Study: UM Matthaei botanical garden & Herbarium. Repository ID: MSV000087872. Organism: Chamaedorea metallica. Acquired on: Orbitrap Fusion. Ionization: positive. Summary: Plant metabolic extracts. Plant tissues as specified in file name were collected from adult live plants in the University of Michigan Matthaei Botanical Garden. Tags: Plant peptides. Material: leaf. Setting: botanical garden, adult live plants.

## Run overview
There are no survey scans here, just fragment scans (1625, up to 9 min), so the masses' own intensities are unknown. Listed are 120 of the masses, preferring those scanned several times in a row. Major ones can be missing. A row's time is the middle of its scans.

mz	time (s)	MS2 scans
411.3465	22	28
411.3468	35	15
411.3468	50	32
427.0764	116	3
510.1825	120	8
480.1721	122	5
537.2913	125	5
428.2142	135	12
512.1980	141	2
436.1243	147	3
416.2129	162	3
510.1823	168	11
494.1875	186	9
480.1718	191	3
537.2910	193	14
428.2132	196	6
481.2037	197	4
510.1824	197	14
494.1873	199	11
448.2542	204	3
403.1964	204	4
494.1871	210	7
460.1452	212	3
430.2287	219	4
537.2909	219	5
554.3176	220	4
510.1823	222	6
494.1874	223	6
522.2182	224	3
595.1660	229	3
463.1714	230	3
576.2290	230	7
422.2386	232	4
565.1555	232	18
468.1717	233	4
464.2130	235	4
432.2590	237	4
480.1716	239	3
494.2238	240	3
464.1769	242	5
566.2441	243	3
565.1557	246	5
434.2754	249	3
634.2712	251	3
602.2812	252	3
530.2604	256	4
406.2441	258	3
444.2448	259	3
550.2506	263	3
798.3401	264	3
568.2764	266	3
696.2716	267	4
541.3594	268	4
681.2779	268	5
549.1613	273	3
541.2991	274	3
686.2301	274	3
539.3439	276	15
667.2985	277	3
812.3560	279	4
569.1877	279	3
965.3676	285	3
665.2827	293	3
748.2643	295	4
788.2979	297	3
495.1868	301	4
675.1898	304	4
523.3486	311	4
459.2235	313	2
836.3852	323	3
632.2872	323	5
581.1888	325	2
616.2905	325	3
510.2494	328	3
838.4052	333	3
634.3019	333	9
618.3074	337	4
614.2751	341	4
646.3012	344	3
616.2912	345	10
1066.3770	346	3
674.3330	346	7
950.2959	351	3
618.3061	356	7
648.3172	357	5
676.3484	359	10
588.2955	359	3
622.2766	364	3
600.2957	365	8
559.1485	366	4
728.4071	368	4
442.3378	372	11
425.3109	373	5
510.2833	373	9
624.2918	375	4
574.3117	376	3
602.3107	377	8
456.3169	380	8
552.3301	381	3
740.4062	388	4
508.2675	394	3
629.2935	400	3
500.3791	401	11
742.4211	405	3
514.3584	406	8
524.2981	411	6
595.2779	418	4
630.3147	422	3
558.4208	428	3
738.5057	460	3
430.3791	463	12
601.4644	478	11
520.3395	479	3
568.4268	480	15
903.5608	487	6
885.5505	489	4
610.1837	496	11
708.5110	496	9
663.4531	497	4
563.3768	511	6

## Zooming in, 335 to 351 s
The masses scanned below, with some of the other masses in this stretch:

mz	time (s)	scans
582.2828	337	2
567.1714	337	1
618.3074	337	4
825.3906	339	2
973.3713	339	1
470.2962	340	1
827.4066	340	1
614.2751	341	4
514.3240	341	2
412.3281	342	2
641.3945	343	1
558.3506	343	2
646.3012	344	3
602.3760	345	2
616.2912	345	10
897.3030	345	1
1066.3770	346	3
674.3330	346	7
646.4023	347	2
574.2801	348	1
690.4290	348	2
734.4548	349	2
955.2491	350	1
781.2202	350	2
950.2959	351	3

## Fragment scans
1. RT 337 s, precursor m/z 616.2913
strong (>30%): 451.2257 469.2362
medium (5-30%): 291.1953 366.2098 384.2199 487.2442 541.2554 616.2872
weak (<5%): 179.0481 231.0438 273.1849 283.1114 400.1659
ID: Ion formula probably C28H46N3O10S+. A better scan would help confirm this.
Fragment ions: 273.1849 C18H25O2+; 291.1953 C18H27O3+; 366.2098 C20H32NO3S+; 384.2199 C20H34NO4S+; 400.1659 C15H30NO9S+; 487.2442 C26H35N2O7+; 616.2872 C28H46N3O10S+ precursor

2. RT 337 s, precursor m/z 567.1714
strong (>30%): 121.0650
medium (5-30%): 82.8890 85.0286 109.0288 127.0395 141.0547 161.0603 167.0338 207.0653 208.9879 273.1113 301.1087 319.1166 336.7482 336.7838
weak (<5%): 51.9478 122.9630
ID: Ion formula probably C26H31O14+.
Fragment ions: 85.0286 C4H5O2+; 109.0288 C6H5O2+; 121.0650 C8H9O+; 141.0547 C7H9O3+; 161.0603 C10H9O2+; 167.0338 C8H7O4+; 207.0653 C11H11O4+; 273.1113 C16H17O4+; 301.1087 C17H17O5+; 319.1166 C17H19O6+

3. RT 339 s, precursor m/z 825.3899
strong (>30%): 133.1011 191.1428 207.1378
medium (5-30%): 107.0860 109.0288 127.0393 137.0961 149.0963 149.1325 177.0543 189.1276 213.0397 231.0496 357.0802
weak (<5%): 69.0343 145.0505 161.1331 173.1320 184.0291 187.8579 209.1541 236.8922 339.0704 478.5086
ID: By mass alone: 149.1325 C11H17+, 133.1011 C10H13+, 109.0288 C6H5O2+, 107.0860 C8H11+.

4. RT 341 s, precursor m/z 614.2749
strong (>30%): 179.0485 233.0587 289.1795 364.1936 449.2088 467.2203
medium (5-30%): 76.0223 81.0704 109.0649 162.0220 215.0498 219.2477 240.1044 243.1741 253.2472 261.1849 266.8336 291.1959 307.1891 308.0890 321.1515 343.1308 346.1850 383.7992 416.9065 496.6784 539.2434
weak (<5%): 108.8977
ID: Mass differences fit C2H5NO2 to 539.2434. By mass alone: 81.0704 C6H9+. Formula candidates: C31H45NNaO8S+ 0.10.

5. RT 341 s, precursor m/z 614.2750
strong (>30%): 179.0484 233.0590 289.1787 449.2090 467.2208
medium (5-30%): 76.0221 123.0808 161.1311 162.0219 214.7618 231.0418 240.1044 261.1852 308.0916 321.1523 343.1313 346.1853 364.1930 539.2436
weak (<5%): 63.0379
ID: Mass differences fit C2H5NO2 to 539.2436. By mass alone: 123.0808 C8H11O+.

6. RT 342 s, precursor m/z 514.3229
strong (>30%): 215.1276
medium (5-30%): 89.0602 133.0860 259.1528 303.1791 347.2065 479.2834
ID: Likely formula C23H44O11 ([M+NH4]+, ion C23H48NO11+).
Possible structures for C23H44O11 [M+NH4]+ (probability): O=C(O)CCCCCCCC(=O)OCCOCCOCCOCCOCCOCCOCCO (in silico), p=15%; O=C(CCCCCCCC(=O)OCCOCCOCCOCCO)OCCOCCOCCO (in silico), p=7%; something else, p=78%
Fragment ions: 89.0602 C4H9O2+; 133.0860 C6H13O3+; 215.1276 C11H19O4+; 479.2834 C23H43O10+

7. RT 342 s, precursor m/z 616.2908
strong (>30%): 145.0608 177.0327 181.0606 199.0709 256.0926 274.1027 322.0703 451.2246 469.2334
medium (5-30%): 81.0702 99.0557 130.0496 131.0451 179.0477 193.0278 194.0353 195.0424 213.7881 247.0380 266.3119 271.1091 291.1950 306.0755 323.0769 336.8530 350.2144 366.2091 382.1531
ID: Ion formula probably C27H47NNaO13+. This ion alone may not settle the call.

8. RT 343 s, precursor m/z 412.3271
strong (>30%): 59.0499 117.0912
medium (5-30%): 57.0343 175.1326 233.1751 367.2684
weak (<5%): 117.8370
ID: Likely formula C20H42O7 ([M+NH4]+, ion C20H46NO7+). Class: Organooxygen compounds.
Possible structures for C20H42O7 [M+NH4]+ (probability): CCOC(C)COC(C)COC(C)COC(C)COC(C)COC(C)CO, p=24%; CCOCC(C)OCC(C)OCC(C)OCC(C)OCC(C)OCC(C)O, p=20%; something else, p=56%
Fragment ions: 57.0343 C3H5O+; 59.0499 C3H7O+; 117.0912 C6H13O2+; 175.1326 C9H19O3+; 367.2684 C18H39O7+

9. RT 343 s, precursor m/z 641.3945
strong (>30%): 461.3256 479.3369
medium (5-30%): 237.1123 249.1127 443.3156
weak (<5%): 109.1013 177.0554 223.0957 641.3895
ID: Ion formula probably C30H58NO13+. What was isolated is the M+1 isotope of that ion.

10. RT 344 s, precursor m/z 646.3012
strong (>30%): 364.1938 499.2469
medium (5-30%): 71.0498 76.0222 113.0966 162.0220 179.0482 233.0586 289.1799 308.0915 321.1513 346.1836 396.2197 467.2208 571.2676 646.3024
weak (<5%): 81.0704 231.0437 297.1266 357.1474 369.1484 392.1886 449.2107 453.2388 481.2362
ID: By mass alone: 113.0966 C7H13O+, 71.0498 C4H7O+.

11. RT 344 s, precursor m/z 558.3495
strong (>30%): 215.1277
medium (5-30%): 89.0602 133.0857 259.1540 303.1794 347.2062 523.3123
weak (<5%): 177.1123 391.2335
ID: Likely formula C25H48O12 ([M+NH4]+, ion C25H52NO12+).
Possible structures for C25H48O12 [M+NH4]+ (probability): O=C(O)CCCCCCCC(=O)OCCOCCOCCOCCOCCOCCOCCOCCO (in silico), p=13%; O=C(CCCCCCCC(=O)OCCOCCOCCOCCO)OCCOCCOCCOCCO (in silico), p=9%; something else, p=78%
Fragment ions: 89.0602 C4H9O2+; 133.0857 C6H13O3+; 215.1277 C11H19O4+; 259.1540 C13H23O5+; 303.1794 C15H27O6+; 523.3123 C25H47O11+

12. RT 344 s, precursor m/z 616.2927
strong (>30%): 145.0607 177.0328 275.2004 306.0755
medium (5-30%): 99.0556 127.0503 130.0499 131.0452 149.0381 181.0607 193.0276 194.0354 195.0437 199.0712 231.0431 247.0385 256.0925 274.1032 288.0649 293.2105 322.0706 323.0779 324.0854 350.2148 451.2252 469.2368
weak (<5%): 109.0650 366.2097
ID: Ion formula probably C29H46NO13+. A better scan would help confirm this.

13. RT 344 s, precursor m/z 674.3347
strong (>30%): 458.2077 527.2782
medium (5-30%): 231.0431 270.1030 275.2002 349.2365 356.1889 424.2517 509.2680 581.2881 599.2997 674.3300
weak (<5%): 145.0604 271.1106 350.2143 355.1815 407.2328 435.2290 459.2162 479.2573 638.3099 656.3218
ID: Ion formula probably C32H52NO14+. A better scan would help confirm this. Some main peaks are unassigned, so the spectrum may be mixed.

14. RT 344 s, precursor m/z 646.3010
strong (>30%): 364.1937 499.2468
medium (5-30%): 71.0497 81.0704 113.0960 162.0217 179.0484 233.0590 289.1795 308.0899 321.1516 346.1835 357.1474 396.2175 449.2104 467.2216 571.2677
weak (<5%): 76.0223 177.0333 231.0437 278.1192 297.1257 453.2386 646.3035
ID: By mass alone: 81.0704 C6H9+, 71.0497 C4H7O+.

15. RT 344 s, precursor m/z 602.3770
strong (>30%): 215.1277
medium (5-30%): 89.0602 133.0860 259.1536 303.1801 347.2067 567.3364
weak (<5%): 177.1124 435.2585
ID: Likely formula C27H52O13 ([M+NH4]+, ion C27H56NO13+).
Possible structures for C27H52O13 [M+NH4]+ (probability): O=C(O)CCCCCCCC(=O)OCCOCCOCCOCCOCCOCCOCCOCCOCCO (in silico), p=15%; O=C(CCCCCCCC(=O)OCCOCCOCCOCCOCCO)OCCOCCOCCOCCO (in silico), p=7%; something else, p=78%
Fragment ions: 89.0602 C4H9O2+; 133.0860 C6H13O3+; 215.1277 C11H19O4+; 259.1536 C13H23O5+; 303.1801 C15H27O6+; 567.3364 C27H51O12+

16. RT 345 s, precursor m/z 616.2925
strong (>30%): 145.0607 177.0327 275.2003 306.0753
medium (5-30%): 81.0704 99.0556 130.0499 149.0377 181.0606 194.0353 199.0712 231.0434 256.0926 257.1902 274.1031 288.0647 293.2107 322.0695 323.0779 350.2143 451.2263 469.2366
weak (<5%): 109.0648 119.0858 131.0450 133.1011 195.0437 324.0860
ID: By mass alone: 145.0607 C5H9N2O3+, 130.0499 C5H8NO3+, 99.0556 C4H7N2O+, 81.0704 C6H9+.

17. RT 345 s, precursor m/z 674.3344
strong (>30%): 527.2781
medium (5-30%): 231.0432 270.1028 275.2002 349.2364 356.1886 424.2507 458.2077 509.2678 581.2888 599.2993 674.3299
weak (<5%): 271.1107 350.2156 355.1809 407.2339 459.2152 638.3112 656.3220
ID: Ion formula probably C32H52NO14+. A better scan would help confirm this. Some main peaks are unassigned, so the spectrum may be mixed.

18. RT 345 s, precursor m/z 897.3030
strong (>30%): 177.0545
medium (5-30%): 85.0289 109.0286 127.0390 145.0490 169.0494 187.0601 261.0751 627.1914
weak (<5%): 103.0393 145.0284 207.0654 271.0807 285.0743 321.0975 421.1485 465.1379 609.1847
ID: Ion formula probably C41H53O22+.
Fragment ions: 85.0289 C4H5O2+; 103.0393 C4H7O3+; 109.0286 C6H5O2+; 145.0490 C6H9O4+; 169.0494 C8H9O4+; 177.0545 C10H9O3+; 187.0601 C8H11O5+; 207.0654 C11H11O4+; 261.0751 C14H13O5+; 321.0975 C16H17O7+; 421.1485 C21H25O9+; 465.1379 C22H25O11+; 627.1914 C28H35O16+

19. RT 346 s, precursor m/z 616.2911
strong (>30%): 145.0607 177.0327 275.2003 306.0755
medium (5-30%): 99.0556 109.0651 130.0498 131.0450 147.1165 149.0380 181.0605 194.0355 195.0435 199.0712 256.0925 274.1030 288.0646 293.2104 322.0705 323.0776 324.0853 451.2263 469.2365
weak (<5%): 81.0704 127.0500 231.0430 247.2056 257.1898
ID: By mass alone: 147.1165 C11H15+, 145.0607 C5H9N2O3+, 130.0498 C5H8NO3+, 109.0651 C7H9O+, 99.0556 C4H7N2O+.

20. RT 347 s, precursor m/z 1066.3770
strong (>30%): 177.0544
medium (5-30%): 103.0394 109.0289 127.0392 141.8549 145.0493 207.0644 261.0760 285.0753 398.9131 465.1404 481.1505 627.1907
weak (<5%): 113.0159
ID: By mass alone: 109.0289 C6H5O2+, 103.0394 C4H7O3+.

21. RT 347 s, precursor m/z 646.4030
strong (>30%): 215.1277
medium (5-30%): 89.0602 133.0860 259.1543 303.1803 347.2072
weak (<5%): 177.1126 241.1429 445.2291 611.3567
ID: Likely formula C29H56O14 ([M+NH4]+, ion C29H60NO14+).
Possible structures for C29H56O14 [M+NH4]+ (probability): O=C(O)CCCCCCCC(=O)OCCOCCOCCOCCOCCOCCOCCOCCOCCOCCO (in silico), p=16%; something else, p=84%
Fragment ions: 89.0602 C4H9O2+; 133.0860 C6H13O3+; 177.1126 C8H17O4+; 215.1277 C11H19O4+; 259.1543 C13H23O5+; 303.1803 C15H27O6+; 347.2072 C17H31O7+

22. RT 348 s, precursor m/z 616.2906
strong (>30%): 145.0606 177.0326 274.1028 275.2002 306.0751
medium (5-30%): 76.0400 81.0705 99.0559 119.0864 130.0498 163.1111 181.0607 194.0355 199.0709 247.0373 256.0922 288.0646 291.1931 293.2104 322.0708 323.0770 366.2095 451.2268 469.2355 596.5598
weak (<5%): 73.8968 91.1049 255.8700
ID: By mass alone: 145.0606 C5H9N2O3+, 130.0498 C5H8NO3+, 119.0864 C9H11+, 99.0559 C4H7N2O+, 81.0705 C6H9+, 76.0400 C2H6NO2+.

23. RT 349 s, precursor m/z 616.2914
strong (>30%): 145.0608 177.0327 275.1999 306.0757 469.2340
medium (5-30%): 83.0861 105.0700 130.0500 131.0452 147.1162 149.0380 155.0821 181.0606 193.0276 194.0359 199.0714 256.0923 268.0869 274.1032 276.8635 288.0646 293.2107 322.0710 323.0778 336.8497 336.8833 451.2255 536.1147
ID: By mass alone: 145.0608 C5H9N2O3+, 130.0500 C5H8NO3+, 105.0700 C8H9+, 83.0861 C6H11+.

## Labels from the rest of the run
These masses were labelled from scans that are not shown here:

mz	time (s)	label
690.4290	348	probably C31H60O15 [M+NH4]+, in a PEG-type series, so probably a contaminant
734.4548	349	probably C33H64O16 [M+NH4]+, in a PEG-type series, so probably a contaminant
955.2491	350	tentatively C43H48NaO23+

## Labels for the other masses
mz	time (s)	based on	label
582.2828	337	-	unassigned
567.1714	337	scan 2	tentatively C26H31O14+
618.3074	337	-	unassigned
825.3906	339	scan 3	unassigned
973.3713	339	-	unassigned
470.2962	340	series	probably a PEG-type polymer or detergent, one of a series with steps of C2H4O
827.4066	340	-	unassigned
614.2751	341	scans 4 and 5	unassigned
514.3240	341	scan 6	probably C23H44O11 [M+NH4]+, in a PEG-type series, so probably a contaminant
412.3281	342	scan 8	probably C20H42O7 [M+NH4]+
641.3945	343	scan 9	perhaps an isotope peak of C30H58NO13+
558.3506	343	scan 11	probably C25H48O12 [M+NH4]+, in a PEG-type series, so probably a contaminant
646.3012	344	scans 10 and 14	unassigned
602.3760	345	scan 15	probably C27H52O13 [M+NH4]+, in a PEG-type series, so probably a contaminant
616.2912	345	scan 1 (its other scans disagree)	tentatively C28H46N3O10S+
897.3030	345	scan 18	tentatively C41H53O22+
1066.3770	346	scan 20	unassigned
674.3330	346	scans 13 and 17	tentatively C32H52NO14+ (the spectrum may be mixed)
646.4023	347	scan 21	probably C29H56O14 [M+NH4]+, in a PEG-type series, so probably a contaminant
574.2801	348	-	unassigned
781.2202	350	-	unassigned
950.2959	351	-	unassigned